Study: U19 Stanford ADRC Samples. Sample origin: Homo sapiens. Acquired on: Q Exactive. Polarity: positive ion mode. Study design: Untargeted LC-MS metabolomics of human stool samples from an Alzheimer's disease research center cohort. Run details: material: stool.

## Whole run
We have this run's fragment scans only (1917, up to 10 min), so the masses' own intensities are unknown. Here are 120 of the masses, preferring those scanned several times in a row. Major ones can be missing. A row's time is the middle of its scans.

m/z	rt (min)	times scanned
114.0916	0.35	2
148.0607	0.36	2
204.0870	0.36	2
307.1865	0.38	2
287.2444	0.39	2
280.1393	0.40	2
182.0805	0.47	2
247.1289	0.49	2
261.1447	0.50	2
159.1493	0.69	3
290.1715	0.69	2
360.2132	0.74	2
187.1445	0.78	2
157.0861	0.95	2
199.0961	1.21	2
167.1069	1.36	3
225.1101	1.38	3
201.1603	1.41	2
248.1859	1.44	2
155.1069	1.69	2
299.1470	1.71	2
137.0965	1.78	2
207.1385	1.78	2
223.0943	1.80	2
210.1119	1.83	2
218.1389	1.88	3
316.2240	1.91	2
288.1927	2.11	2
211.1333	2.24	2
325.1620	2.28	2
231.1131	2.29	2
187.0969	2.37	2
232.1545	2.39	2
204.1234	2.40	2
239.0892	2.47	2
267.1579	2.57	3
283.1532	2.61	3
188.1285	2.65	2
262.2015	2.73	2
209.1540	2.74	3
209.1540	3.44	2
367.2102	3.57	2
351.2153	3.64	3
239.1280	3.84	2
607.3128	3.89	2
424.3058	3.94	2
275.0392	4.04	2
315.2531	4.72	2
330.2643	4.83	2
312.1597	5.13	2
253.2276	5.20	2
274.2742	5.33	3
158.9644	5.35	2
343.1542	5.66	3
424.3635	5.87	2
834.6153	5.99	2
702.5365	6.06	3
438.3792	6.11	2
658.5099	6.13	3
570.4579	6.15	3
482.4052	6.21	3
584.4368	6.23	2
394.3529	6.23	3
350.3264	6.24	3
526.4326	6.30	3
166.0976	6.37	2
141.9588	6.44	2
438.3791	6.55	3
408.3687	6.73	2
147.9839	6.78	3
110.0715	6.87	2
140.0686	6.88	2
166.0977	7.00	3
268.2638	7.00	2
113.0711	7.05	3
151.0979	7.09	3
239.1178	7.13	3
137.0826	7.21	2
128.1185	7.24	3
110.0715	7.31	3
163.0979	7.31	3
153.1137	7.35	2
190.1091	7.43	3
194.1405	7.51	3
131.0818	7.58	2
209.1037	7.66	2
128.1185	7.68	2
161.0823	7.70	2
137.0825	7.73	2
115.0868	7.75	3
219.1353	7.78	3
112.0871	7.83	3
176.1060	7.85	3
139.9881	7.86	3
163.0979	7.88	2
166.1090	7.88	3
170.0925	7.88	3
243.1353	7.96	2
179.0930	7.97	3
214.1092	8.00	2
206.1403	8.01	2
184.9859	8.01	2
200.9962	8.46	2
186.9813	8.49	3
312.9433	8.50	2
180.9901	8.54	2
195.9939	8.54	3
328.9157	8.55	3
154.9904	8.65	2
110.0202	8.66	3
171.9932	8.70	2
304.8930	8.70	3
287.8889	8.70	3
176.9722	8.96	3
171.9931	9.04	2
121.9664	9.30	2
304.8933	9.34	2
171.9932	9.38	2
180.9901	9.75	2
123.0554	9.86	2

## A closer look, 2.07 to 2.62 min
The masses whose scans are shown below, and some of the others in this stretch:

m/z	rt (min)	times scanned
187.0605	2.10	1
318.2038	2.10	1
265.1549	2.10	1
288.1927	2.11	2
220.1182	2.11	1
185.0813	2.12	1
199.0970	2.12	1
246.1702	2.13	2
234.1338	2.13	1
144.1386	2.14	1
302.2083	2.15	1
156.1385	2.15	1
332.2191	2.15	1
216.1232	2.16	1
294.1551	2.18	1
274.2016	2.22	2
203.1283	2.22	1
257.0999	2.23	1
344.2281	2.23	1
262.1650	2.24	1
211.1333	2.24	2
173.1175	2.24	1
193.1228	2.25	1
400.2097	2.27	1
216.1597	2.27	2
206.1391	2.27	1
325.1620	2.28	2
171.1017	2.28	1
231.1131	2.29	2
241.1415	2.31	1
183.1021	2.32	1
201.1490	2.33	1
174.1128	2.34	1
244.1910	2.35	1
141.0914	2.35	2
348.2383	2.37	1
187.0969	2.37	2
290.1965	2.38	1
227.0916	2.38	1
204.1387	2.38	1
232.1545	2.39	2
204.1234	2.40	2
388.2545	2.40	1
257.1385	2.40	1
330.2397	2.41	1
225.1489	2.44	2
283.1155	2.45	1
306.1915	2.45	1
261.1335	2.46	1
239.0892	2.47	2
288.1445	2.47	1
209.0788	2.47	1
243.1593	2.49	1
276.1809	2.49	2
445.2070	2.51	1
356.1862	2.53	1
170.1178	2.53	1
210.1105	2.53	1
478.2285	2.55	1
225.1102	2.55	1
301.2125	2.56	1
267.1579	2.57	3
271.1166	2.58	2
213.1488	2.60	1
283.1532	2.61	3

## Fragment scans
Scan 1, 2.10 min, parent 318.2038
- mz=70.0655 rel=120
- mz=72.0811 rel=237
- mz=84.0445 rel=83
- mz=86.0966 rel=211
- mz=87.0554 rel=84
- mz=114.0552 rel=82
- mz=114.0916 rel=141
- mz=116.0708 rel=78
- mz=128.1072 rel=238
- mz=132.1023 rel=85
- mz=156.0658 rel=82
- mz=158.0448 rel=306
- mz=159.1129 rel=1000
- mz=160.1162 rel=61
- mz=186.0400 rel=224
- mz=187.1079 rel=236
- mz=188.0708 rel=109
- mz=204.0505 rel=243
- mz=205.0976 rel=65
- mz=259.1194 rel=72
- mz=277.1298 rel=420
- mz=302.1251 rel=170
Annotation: Likely formula C14H27N3O5 ([M+H]+, ion C14H28N3O5+). Estimated probability 0.93.
Peak assignments:
205.0976 = C11H13N2O2+
187.1079 = C8H15N2O3+
159.1129 = C7H15N2O2+
158.0448 = C6H8NO4+
156.0658 = C7H10NO3+
132.1023 = C6H14NO2+
128.1072 = C7H14NO+
116.0708 = C5H10NO2+
114.0916 = C6H12NO+
114.0552 = C5H8NO2+
87.0554 = C3H7N2O+
86.0966 = C5H12N+
84.0445 = C4H6NO+
72.0811 = C4H10N+
70.0655 = C4H8N+

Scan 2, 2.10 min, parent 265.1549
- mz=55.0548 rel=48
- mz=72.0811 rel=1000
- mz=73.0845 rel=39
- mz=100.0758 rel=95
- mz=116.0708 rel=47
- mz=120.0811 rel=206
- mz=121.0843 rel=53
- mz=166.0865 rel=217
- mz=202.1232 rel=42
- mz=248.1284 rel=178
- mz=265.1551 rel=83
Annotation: Level 2: Valylphenylalanine | C14H20N2O3 | [M+H]+ | CC(C)C(N)C(=O)NC(Cc1ccccc1)C(=O)O. Compound class: Organic acids and derivatives / Carboxylic acids and derivatives.
Peak assignments:
265.1551 = C14H21N2O3+ precursor
166.0865 = C9H12NO2+ from *NC(Cc1ccccc1)C(=O)O
120.0811 = C8H10N+ phenylalanine immonium
116.0708 = C5H10NO2+
100.0758 = C5H10NO+ from *C(=O)C(N)C(C)C
72.0811 = C4H10N+ valine immonium
55.0548 = C4H7+

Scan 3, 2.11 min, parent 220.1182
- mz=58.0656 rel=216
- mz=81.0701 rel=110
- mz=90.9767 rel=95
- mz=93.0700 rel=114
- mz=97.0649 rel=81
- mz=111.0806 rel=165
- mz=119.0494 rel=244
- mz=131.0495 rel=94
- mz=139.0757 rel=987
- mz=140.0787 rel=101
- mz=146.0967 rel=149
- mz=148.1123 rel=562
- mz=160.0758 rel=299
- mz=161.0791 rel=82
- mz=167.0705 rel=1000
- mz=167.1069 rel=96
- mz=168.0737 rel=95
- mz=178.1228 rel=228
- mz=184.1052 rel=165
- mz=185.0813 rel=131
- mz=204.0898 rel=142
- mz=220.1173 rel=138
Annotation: Ion formula C9H18NO5+; adduct and structure open. Estimated probability 0.98.
Peak assignments:
220.1173 = C9H18NO5+ precursor
185.0813 = C9H13O4+ loss of H2O + NH3
167.0705 = C9H11O3+ loss of 2 H2O + NH3
139.0757 = C8H11O2+
131.0495 = C9H7O+
119.0494 = C8H7O+
111.0806 = C7H11O+
97.0649 = C6H9O+
93.0700 = C7H9+
81.0701 = C6H9+

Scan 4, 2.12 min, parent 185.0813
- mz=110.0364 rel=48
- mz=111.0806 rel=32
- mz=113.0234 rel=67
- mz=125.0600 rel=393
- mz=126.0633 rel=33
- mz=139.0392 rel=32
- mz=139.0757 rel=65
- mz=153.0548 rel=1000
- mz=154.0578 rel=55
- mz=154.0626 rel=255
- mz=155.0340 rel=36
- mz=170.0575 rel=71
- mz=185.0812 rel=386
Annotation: Ion formula C9H13O4+; adduct and structure open. Estimated probability 1.00.
Peak assignments:
185.0812 = C9H13O4+ precursor
154.0626 = C8H10O3+•
153.0548 = C8H9O3+ loss of CH4O
139.0757 = C8H11O2+ loss of CH2O2
125.0600 = C7H9O2+ loss of C2H4O2
113.0234 = C5H5O3+ loss of C4H8O

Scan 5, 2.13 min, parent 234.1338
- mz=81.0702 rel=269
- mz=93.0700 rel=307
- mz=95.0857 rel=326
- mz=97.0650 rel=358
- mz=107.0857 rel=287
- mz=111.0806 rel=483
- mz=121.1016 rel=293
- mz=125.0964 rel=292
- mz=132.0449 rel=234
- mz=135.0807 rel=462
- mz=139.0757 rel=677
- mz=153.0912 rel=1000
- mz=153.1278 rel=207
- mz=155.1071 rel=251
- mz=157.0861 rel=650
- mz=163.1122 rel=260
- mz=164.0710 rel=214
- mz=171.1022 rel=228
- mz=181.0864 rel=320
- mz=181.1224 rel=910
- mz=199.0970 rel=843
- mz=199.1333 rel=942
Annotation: Ion formula C10H20NO5+; adduct and structure open. Estimated probability 0.99.
Peak assignments:
199.0970 = C10H15O4+ loss of H2O + NH3
181.0864 = C10H13O3+ loss of 2 H2O + NH3
171.1022 = C9H15O3+ loss of CH5NO2
164.0710 = C9H10NO2+
157.0861 = C8H13O3+ loss of C2H7NO2
155.1071 = C9H15O2+ loss of CH5NO3
153.0912 = C9H13O2+
139.0757 = C8H11O2+
135.0807 = C9H11O+
125.0964 = C8H13O+
121.1016 = C9H13+
111.0806 = C7H11O+
107.0857 = C8H11+
97.0650 = C6H9O+
95.0857 = C7H11+
93.0700 = C7H9+
81.0702 = C6H9+

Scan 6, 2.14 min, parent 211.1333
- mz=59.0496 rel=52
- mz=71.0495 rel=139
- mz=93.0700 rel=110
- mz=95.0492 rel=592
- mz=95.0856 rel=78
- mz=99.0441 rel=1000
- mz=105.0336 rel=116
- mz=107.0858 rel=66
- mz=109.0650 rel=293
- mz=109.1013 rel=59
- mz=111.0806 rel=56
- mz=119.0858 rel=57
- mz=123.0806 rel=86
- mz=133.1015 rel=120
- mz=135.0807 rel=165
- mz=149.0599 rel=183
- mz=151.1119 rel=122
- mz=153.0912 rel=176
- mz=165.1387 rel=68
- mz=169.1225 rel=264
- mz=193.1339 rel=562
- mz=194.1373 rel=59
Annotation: Likely formula C12H18O3 ([M+H]+, ion C12H19O3+). Estimated probability 0.88.
Peak assignments:
169.1225 = C10H17O2+ loss of C2H2O
153.0912 = C9H13O2+ loss of C3H6O
151.1119 = C10H15O+ loss of C2H4O2
149.0599 = C9H9O2+
135.0807 = C9H11O+ loss of C3H8O2
133.1015 = C10H13+ loss of C2H6O3
123.0806 = C8H11O+ loss of C4H8O2
119.0858 = C9H11+ loss of C3H8O3
111.0806 = C7H11O+
109.1013 = C8H13+
109.0650 = C7H9O+
107.0858 = C8H11+
105.0336 = C7H5O+
99.0441 = C5H7O2+
95.0856 = C7H11+
95.0492 = C6H7O+
93.0700 = C7H9+
71.0495 = C4H7O+
59.0496 = C3H7O+

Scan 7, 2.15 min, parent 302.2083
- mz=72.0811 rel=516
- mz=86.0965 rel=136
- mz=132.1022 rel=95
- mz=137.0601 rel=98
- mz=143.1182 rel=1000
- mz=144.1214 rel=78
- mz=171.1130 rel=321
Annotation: Likely formula C14H27N3O4 ([M+H]+, ion C14H28N3O4+). Estimated probability 0.99.
Structure candidates for C14H27N3O4 [M+H]+, most likely first:
Ala-Val-Ile, CCC(C)C(NC(=O)C(NC(=O)C(C)N)C(C)C)C(=O)O (18%)
Ala-Val-Leu, CC(C)CC(NC(=O)C(NC(=O)C(C)N)C(C)C)C(=O)O (12%)
none of these (70%)
Peak assignments:
171.1130 = C8H15N2O2+
143.1182 = C7H15N2O+
137.0601 = C8H9O2+
132.1022 = C6H14NO2+
86.0965 = C5H12N+
72.0811 = C4H10N+

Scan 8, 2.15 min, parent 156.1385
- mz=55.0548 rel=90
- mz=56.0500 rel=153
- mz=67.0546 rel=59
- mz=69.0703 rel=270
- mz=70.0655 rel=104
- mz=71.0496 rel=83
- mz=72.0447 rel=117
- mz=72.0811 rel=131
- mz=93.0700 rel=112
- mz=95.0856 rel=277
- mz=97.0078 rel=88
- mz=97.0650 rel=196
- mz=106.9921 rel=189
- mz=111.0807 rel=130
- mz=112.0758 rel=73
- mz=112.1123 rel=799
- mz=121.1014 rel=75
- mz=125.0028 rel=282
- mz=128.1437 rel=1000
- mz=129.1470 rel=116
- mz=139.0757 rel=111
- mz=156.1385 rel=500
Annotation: Ion formula C9H18NO+; adduct and structure open. Estimated probability 0.97.
Peak assignments:
156.1385 = C9H18NO+ precursor
128.1437 = C8H18N+ loss of CO
121.1014 = C9H13+ loss of H2O + NH3
112.1123 = C7H14N+ loss of C2H4O
112.0758 = C6H10NO+ loss of C3H8
111.0807 = C7H11O+ loss of C2H7N
97.0650 = C6H9O+ loss of C3H9N
95.0856 = C7H11+ loss of C2H7NO
93.0700 = C7H9+
72.0811 = C4H10N+ loss of C5H8O
72.0447 = C3H6NO+ loss of C6H12
71.0496 = C4H7O+ loss of C5H11N
70.0655 = C4H8N+ loss of C5H10O
69.0703 = C5H9+ loss of C4H9NO
67.0546 = C5H7+ loss of C4H11NO
56.0500 = C3H6N+
55.0548 = C4H7+

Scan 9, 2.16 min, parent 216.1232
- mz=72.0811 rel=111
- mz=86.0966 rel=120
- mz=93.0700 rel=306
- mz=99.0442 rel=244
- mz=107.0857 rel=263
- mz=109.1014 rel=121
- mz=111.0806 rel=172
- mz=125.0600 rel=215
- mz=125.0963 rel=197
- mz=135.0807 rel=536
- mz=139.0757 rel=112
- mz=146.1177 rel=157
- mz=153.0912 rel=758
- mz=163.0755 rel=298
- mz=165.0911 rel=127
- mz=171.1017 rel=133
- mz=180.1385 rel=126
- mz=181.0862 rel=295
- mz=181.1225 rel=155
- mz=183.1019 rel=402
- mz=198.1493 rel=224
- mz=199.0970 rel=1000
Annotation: Ion formula C10H18NO4+; adduct and structure open. Estimated probability 1.00.
Peak assignments:
199.0970 = C10H15O4+ loss of NH3
181.0862 = C10H13O3+ loss of H2O + NH3
171.1017 = C9H15O3+ loss of CH3NO
163.0755 = C10H11O2+ loss of 2 H2O + NH3
153.0912 = C9H13O2+ loss of CH5NO2
139.0757 = C8H11O2+ loss of C2H7NO2
135.0807 = C9H11O+
125.0963 = C8H13O+ loss of C2H5NO3
125.0600 = C7H9O2+ loss of C3H9NO2
111.0806 = C7H11O+
109.1014 = C8H13+
107.0857 = C8H11+
99.0442 = C5H7O2+
93.0700 = C7H9+

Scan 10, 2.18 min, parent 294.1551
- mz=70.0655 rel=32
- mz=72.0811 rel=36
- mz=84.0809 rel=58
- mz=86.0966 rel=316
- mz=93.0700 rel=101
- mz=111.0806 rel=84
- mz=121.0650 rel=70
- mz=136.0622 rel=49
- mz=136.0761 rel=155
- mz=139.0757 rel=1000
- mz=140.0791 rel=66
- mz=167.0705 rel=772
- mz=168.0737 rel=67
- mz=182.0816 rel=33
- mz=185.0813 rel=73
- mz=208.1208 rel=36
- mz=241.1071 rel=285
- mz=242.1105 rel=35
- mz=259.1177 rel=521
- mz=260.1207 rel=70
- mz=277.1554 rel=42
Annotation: Ion formula C12H24NO7+; adduct and structure open. Estimated probability 1.00.
Peak assignments:
259.1177 = C12H19O6+ loss of H2O + NH3
241.1071 = C12H17O5+ loss of 2 H2O + NH3
185.0813 = C9H13O4+
167.0705 = C9H11O3+
139.0757 = C8H11O2+
121.0650 = C8H9O+
111.0806 = C7H11O+
93.0700 = C7H9+

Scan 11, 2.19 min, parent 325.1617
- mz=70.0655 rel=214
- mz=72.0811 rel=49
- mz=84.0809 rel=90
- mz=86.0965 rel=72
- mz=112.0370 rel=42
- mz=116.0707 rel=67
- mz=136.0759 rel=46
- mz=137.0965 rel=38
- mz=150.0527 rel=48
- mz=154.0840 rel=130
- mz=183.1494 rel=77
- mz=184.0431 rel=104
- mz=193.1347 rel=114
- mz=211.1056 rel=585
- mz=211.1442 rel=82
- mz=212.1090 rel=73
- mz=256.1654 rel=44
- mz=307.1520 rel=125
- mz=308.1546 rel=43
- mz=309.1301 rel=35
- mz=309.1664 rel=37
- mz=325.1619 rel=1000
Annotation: Neutral losses: H2O to 307.1520. Fragments with one fitting formula: 137.0965 C9H13O+, 116.0707 C5H10NO2+, 86.0965 C5H12N+, 84.0809 C5H10N+, 72.0811 C4H10N+, 70.0655 C4H8N+. Possible markers: 84.0809 (lysine or pipecolate immonium), 70.0655 (proline immonium).

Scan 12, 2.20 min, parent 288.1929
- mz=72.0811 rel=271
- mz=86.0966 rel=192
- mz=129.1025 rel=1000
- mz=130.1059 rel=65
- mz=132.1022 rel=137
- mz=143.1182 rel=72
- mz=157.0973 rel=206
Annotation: Likely formula C13H25N3O4 ([M+H]+, ion C13H26N3O4+). Estimated probability 1.00. Likely class: Carboxylic acids and derivatives.
Structure candidates for C13H25N3O4 [M+H]+, most likely first:
Gly-Val-Leu, CC(C)CC(NC(=O)C(NC(=O)CN)C(C)C)C(=O)O (32%)
Gly-Val-Ile, CCC(C)C(NC(=O)C(NC(=O)CN)C(C)C)C(=O)O (7%)
none of these (61%)
Peak assignments:
157.0973 = C7H13N2O2+
143.1182 = C7H15N2O+
132.1022 = C6H14NO2+
129.1025 = C6H13N2O+
86.0966 = C5H12N+
72.0811 = C4H10N+

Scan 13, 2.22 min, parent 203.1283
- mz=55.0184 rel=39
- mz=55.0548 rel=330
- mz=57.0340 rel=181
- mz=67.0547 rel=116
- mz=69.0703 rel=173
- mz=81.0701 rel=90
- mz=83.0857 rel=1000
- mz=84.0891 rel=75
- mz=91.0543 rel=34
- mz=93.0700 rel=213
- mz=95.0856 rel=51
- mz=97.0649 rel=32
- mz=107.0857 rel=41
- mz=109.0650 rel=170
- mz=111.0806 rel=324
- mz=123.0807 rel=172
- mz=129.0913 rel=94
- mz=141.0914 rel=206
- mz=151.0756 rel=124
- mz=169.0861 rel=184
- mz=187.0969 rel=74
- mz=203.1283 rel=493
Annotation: Ion formula C10H19O4+; adduct and structure open. Estimated probability 0.98.
Peak assignments:
203.1283 = C10H19O4+ precursor
187.0969 = C9H15O4+ loss of CH4
169.0861 = C9H13O3+
151.0756 = C9H11O2+
141.0914 = C8H13O2+ loss of C2H6O2
129.0913 = C7H13O2+ loss of C3H6O2
123.0807 = C8H11O+
111.0806 = C7H11O+ loss of C3H8O3
109.0650 = C7H9O+
107.0857 = C8H11+
95.0856 = C7H11+
93.0700 = C7H9+
83.0857 = C6H11+
81.0701 = C6H9+
69.0703 = C5H9+
67.0547 = C5H7+
57.0340 = C3H5O+
55.0548 = C4H7+

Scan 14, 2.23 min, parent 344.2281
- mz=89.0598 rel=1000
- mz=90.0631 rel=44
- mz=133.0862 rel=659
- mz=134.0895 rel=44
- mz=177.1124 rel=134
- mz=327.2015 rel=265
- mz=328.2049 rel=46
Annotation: Best structure, with high confidence: heptaethylene glycol, OCCOCCOCCOCCOCCOCCOCCO (C14H30O8, [M+NH4]+). Estimated probability 0.96. Likely class: Organooxygen compounds.
Structure candidates for C14H30O8 [M+NH4]+, most likely first:
heptaethylene glycol, OCCOCCOCCOCCOCCOCCOCCO (96%)
none of these (4%)
Peak assignments:
327.2015 = C14H31O8+ loss of NH3
177.1124 = C8H17O4+ from *CCOCCOCCOCCO
133.0862 = C6H13O3+ from *CCOCCOCCO
89.0598 = C4H9O2+ from *CCOCCO

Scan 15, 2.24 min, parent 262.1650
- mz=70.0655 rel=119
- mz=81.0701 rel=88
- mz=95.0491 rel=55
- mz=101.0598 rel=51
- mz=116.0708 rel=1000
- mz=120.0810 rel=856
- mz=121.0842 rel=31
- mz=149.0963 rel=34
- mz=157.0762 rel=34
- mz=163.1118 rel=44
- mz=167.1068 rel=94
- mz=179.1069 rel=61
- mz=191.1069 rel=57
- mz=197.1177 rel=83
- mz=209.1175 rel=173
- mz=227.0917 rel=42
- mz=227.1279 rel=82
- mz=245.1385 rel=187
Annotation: Ion formula C12H24NO5+; adduct and structure open. Estimated probability 1.00.
Peak assignments:
245.1385 = C12H21O5+ loss of NH3
227.1279 = C12H19O4+ loss of H2O + NH3
209.1175 = C12H17O3+ loss of 2 H2O + NH3
197.1177 = C11H17O3+
191.1069 = C12H15O2+
179.1069 = C11H15O2+
167.1068 = C10H15O2+
163.1118 = C11H15O+
101.0598 = C5H9O2+
95.0491 = C6H7O+
81.0701 = C6H9+

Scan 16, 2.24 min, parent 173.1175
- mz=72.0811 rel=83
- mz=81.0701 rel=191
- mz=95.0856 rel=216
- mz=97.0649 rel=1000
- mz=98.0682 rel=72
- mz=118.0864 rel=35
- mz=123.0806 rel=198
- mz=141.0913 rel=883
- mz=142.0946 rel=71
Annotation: Ion formula C9H17O3+; adduct and structure open. Estimated probability 1.00.
Peak assignments:
141.0913 = C8H13O2+ loss of CH4O
123.0806 = C8H11O+
97.0649 = C6H9O+ loss of C3H8O2
95.0856 = C7H11+ loss of C2H6O3
81.0701 = C6H9+ loss of C3H8O3

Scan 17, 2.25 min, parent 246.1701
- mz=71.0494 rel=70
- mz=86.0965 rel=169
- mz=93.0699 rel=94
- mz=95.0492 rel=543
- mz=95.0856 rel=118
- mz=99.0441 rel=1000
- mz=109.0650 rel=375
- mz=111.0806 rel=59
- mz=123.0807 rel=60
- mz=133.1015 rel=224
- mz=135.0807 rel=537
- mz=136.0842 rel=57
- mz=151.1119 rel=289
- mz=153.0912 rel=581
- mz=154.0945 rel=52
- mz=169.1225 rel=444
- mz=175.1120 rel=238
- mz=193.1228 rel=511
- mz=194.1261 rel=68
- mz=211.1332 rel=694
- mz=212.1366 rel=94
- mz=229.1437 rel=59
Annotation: Ion formula C12H24NO4+; adduct and structure open. Estimated probability 1.00.
Peak assignments:
229.1437 = C12H21O4+ loss of NH3
211.1332 = C12H19O3+ loss of H2O + NH3
193.1228 = C12H17O2+ loss of 2 H2O + NH3
175.1120 = C12H15O+
169.1225 = C10H17O2+ loss of C2H7NO2
153.0912 = C9H13O2+
151.1119 = C10H15O+
135.0807 = C9H11O+
133.1015 = C10H13+
123.0807 = C8H11O+
111.0806 = C7H11O+
109.0650 = C7H9O+
99.0441 = C5H7O2+
95.0856 = C7H11+
95.0492 = C6H7O+
93.0699 = C7H9+
71.0494 = C4H7O+

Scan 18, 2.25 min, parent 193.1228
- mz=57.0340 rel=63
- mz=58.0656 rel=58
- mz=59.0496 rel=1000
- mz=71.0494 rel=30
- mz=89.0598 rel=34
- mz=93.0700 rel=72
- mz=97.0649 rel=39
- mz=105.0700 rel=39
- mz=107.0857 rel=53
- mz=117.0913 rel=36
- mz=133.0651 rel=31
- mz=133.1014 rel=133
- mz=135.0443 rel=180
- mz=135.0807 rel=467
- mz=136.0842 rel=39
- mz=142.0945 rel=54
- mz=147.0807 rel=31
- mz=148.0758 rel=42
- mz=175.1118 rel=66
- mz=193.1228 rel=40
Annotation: Ion formula C12H17O2+; adduct and structure open. Estimated probability 1.00.
Peak assignments:
193.1228 = C12H17O2+ precursor
175.1118 = C12H15O+ loss of H2O
135.0807 = C9H11O+ loss of C3H6O
135.0443 = C8H7O2+ loss of C4H10
133.1014 = C10H13+ loss of C2H4O2
107.0857 = C8H11+ loss of C4H6O2
93.0700 = C7H9+
59.0496 = C3H7O+
57.0340 = C3H5O+

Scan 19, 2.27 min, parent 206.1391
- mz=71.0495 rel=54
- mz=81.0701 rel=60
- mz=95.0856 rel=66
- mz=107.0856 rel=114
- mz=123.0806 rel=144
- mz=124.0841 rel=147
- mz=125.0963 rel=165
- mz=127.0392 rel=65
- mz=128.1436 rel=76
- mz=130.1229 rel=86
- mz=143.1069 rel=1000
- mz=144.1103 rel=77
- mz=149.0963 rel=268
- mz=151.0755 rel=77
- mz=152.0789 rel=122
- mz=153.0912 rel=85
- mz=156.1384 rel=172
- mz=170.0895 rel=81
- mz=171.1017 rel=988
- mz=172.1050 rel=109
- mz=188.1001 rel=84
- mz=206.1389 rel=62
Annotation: Likely formula C9H16O4 ([M+NH4]+, ion C9H20NO4+). Estimated probability 0.96.
Peak assignments:
206.1389 = C9H20NO4+ precursor
171.1017 = C9H15O3+ loss of H2O + NH3
153.0912 = C9H13O2+ loss of 2 H2O + NH3
143.1069 = C8H15O2+ loss of CH5NO2
125.0963 = C8H13O+
123.0806 = C8H11O+
107.0856 = C8H11+
95.0856 = C7H11+
81.0701 = C6H9+
71.0495 = C4H7O+

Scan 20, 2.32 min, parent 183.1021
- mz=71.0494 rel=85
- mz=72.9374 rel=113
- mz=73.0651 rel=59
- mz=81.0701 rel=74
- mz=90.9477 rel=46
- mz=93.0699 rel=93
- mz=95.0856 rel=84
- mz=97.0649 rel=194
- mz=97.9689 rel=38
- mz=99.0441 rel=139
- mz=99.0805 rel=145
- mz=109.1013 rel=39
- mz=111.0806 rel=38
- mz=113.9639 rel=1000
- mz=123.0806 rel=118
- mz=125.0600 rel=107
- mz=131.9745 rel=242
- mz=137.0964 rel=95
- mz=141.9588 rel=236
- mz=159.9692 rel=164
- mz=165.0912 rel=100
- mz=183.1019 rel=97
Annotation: Likely formula C10H14O3 ([M+H]+, ion C10H15O3+). Some main peaks are unassigned, so the spectrum may be mixed.

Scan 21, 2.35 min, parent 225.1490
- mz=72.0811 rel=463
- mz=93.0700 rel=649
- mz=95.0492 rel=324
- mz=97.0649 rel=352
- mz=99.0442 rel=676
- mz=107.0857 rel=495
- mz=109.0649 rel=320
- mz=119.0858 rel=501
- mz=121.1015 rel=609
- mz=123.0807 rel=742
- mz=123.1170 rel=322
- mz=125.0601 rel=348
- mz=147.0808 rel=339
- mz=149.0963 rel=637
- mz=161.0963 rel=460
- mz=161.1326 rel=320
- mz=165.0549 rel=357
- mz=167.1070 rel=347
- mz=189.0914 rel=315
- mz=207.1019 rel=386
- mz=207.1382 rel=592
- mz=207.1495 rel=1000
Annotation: Likely formula C13H20O3 ([M+H]+, ion C13H21O3+). Estimated probability 0.73.
Peak assignments:
207.1382 = C13H19O2+ loss of H2O
167.1070 = C10H15O2+ loss of C3H6O
161.1326 = C12H17+ loss of CH2O2 + H2O
161.0963 = C11H13O+
149.0963 = C10H13O+ loss of C3H8O2
147.0808 = C10H11O+
125.0601 = C7H9O2+
123.1170 = C9H15+
123.0807 = C8H11O+
121.1015 = C9H13+
119.0858 = C9H11+
109.0649 = C7H9O+
107.0857 = C8H11+
99.0442 = C5H7O2+
97.0649 = C6H9O+
95.0492 = C6H7O+
93.0700 = C7H9+

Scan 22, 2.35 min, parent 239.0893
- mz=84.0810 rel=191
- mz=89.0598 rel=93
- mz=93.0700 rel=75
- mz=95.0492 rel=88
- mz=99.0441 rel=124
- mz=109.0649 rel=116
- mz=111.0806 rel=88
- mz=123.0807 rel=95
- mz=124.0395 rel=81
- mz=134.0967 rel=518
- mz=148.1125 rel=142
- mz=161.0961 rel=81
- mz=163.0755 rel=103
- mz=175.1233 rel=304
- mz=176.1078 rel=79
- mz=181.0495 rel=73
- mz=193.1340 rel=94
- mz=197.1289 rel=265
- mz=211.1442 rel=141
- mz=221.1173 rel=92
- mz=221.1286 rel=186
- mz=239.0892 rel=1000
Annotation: Fragments with one fitting formula: 134.0967 C9H12N+, 123.0807 C8H11O+, 111.0806 C7H11O+, 109.0649 C7H9O+, 99.0441 C5H7O2+, 95.0492 C6H7O+, 93.0700 C7H9+, 89.0598 C4H9O2+, 84.0810 C5H10N+. Possible markers: 89.0598 (polyethylene glycol unit), 84.0810 (lysine or pipecolate immonium).

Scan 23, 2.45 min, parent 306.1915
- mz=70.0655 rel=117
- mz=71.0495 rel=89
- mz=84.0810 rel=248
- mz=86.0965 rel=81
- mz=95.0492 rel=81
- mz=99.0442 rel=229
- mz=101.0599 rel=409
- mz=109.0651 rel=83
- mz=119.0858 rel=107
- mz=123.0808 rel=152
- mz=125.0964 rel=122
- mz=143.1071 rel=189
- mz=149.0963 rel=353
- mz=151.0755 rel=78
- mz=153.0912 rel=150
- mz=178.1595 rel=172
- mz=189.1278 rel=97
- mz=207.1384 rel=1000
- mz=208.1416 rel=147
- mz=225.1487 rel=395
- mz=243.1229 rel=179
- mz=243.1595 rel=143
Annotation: Ion formula C14H28NO6+; adduct and structure open. Estimated probability 0.97.
Peak assignments:
243.1595 = C13H23O4+ loss of CH5NO2
243.1229 = C12H19O5+
225.1487 = C13H21O3+
207.1384 = C13H19O2+
189.1278 = C13H17O+
178.1595 = C12H20N+
153.0912 = C9H13O2+
151.0755 = C9H11O2+
149.0963 = C10H13O+
143.1071 = C8H15O2+
125.0964 = C8H13O+
123.0808 = C8H11O+
119.0858 = C9H11+
109.0651 = C7H9O+
101.0599 = C5H9O2+
99.0442 = C5H7O2+
95.0492 = C6H7O+
71.0495 = C4H7O+

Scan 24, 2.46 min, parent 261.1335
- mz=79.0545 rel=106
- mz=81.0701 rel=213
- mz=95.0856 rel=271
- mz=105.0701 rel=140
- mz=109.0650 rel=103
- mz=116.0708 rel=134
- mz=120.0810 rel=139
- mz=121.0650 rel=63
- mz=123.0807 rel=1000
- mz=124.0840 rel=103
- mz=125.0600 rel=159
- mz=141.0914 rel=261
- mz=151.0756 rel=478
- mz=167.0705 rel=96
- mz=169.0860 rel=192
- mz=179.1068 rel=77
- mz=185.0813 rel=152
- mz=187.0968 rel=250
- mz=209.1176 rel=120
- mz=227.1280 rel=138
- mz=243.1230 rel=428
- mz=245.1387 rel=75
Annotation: Level 4: C12H20O6 | [M+H]+.
Peak assignments:
243.1230 = C12H19O5+ loss of H2O
187.0968 = C9H15O4+ loss of C3H6O2
185.0813 = C9H13O4+ loss of C3H8O2
179.1068 = C11H15O2+
169.0860 = C9H13O3+ loss of C3H8O3
167.0705 = C9H11O3+
151.0756 = C9H11O2+
141.0914 = C8H13O2+
125.0600 = C7H9O2+
123.0807 = C8H11O+
121.0650 = C8H9O+
109.0650 = C7H9O+
105.0701 = C8H9+
95.0856 = C7H11+
81.0701 = C6H9+
79.0545 = C6H7+

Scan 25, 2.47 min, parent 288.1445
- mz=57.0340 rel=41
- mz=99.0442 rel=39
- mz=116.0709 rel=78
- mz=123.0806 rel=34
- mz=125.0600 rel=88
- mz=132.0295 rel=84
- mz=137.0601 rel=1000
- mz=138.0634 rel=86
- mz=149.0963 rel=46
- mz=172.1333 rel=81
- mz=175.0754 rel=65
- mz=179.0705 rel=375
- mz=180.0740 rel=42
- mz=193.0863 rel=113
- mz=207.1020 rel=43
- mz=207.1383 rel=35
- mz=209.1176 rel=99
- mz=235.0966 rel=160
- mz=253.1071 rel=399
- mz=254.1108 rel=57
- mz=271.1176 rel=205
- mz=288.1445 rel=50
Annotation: Ion formula C13H22NO6+; adduct and structure open. Estimated probability 0.99.
Peak assignments:
288.1445 = C13H22NO6+ precursor
271.1176 = C13H19O6+ loss of NH3
253.1071 = C13H17O5+ loss of H2O + NH3
235.0966 = C13H15O4+ loss of 2 H2O + NH3
209.1176 = C12H17O3+ loss of CH5NO3
207.1020 = C12H15O3+
193.0863 = C11H13O3+
179.0705 = C10H11O3+
175.0754 = C11H11O2+
172.1333 = C9H18NO2+
149.0963 = C10H13O+
137.0601 = C8H9O2+
125.0600 = C7H9O2+
57.0340 = C3H5O+

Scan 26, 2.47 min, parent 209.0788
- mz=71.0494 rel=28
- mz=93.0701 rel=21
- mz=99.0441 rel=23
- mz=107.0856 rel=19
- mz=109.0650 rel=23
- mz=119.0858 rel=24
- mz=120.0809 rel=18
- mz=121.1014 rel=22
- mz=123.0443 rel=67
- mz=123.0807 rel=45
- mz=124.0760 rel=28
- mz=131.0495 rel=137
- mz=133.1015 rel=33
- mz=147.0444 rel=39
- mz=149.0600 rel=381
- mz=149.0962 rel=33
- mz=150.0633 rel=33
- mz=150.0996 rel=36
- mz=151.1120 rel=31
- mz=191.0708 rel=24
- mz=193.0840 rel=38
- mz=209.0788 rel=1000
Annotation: Ion formula C9H14NaO4+; adduct and structure open. This ion alone may not settle the call. Estimated probability 0.96.
Peak assignments:
209.0788 = C9H14NaO4+ precursor
149.0600 = C9H9O2+
131.0495 = C9H7O+
123.0807 = C8H11O+ loss of CH3NaO3
123.0443 = C7H7O2+
109.0650 = C7H9O+
107.0856 = C8H11+
99.0441 = C5H7O2+
93.0701 = C7H9+
71.0494 = C4H7O+

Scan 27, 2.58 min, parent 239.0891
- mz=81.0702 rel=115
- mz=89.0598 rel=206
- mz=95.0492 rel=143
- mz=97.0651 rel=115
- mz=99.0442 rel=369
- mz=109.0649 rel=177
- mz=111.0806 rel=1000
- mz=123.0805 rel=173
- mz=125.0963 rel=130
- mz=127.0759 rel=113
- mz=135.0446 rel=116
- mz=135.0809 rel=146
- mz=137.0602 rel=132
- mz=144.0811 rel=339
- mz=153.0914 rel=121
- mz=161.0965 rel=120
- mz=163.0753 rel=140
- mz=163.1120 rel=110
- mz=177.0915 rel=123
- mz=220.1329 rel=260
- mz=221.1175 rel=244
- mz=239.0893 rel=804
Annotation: Ion formula C10H16NaO5+; adduct and structure open. This ion alone may not settle the call. Estimated probability 0.94.
Peak assignments:
239.0893 = C10H16NaO5+ precursor
163.0753 = C10H11O2+
153.0914 = C9H13O2+ loss of CH3NaO3
137.0602 = C8H9O2+
135.0809 = C9H11O+
135.0446 = C8H7O2+
127.0759 = C7H11O2+
125.0963 = C8H13O+
123.0805 = C8H11O+
111.0806 = C7H11O+
109.0649 = C7H9O+
99.0442 = C5H7O2+
97.0651 = C6H9O+
95.0492 = C6H7O+
89.0598 = C4H9O2+
81.0702 = C6H9+

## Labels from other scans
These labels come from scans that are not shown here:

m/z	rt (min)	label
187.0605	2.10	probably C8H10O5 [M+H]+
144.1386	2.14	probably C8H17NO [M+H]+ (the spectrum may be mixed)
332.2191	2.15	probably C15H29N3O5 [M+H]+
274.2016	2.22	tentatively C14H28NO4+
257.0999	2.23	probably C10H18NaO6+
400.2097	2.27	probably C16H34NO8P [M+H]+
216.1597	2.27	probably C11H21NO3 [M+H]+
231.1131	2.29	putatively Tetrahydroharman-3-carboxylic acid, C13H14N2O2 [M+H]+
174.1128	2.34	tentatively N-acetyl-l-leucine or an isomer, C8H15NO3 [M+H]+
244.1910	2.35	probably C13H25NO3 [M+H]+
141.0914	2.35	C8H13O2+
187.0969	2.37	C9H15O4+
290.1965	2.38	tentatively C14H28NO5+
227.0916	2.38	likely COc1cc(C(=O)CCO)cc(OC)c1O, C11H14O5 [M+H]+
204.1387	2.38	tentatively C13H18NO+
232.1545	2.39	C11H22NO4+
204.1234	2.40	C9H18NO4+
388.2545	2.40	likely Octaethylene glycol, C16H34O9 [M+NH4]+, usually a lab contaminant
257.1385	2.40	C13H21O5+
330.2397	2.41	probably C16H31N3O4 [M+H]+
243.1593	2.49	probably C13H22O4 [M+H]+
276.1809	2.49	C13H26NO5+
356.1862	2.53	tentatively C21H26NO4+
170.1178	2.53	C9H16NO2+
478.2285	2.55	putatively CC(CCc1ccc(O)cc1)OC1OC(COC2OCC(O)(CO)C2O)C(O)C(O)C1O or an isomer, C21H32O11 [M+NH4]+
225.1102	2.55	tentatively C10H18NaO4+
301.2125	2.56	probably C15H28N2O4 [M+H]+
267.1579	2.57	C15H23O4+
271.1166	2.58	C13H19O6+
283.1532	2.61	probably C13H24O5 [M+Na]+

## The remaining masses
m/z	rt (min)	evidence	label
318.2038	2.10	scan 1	probably C14H27N3O5 [M+H]+
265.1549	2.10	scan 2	putatively Valylphenylalanine, C14H20N2O3 [M+H]+
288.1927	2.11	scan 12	probably C13H25N3O4 [M+H]+
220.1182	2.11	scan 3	C9H18NO5+
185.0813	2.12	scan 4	C9H13O4+
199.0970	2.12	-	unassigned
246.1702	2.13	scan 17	C12H24NO4+
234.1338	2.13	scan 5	C10H20NO5+
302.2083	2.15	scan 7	probably C14H27N3O4 [M+H]+
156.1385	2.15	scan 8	C9H18NO+
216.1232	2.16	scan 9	C10H18NO4+
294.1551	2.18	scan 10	C12H24NO7+
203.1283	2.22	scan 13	C10H19O4+
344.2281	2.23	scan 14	heptaethylene glycol, C14H30O8 [M+NH4]+, usually a lab contaminant
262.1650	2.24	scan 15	C12H24NO5+
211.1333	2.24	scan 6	probably C12H18O3 [M+H]+
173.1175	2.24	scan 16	C9H17O3+
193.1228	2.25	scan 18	C12H17O2+
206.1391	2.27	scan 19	probably C9H16O4 [M+NH4]+
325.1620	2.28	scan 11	unassigned
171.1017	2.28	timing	probably [M+H-H2O]+ of the molecule that gives 206.1391 (C9H16O4)
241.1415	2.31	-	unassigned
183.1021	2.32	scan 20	probably C10H14O3 [M+H]+ (the spectrum may be mixed)
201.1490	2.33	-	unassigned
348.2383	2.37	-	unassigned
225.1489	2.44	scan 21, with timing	probably [M+H-H2O]+ of the molecule that gives 243.1593 (C13H22O4)
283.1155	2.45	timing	probably [M+Na]+ of the molecule that gives 261.1335 (C12H20O6)
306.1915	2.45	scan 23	C14H28NO6+
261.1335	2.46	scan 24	probably C12H20O6 [M+H]+
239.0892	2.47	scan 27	probably C10H16NaO5+
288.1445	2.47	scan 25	C13H22NO6+
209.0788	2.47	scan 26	probably C9H14NaO4+
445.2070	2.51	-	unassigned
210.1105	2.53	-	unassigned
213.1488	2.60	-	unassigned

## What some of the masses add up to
- At 2.27 min, 2 masses probably come from one molecule, C9H16O4: 206.1391 [M+NH4]+ and 171.1017 [M+H-H2O]+.
- At 2.46 min, 2 masses probably come from one molecule, C12H20O6: 261.1335 [M+H]+ and 283.1155 [M+Na]+.
- At 2.49 min, 2 masses probably come from one molecule, C13H22O4: 243.1593 [M+H]+ and 225.1489 [M+H-H2O]+.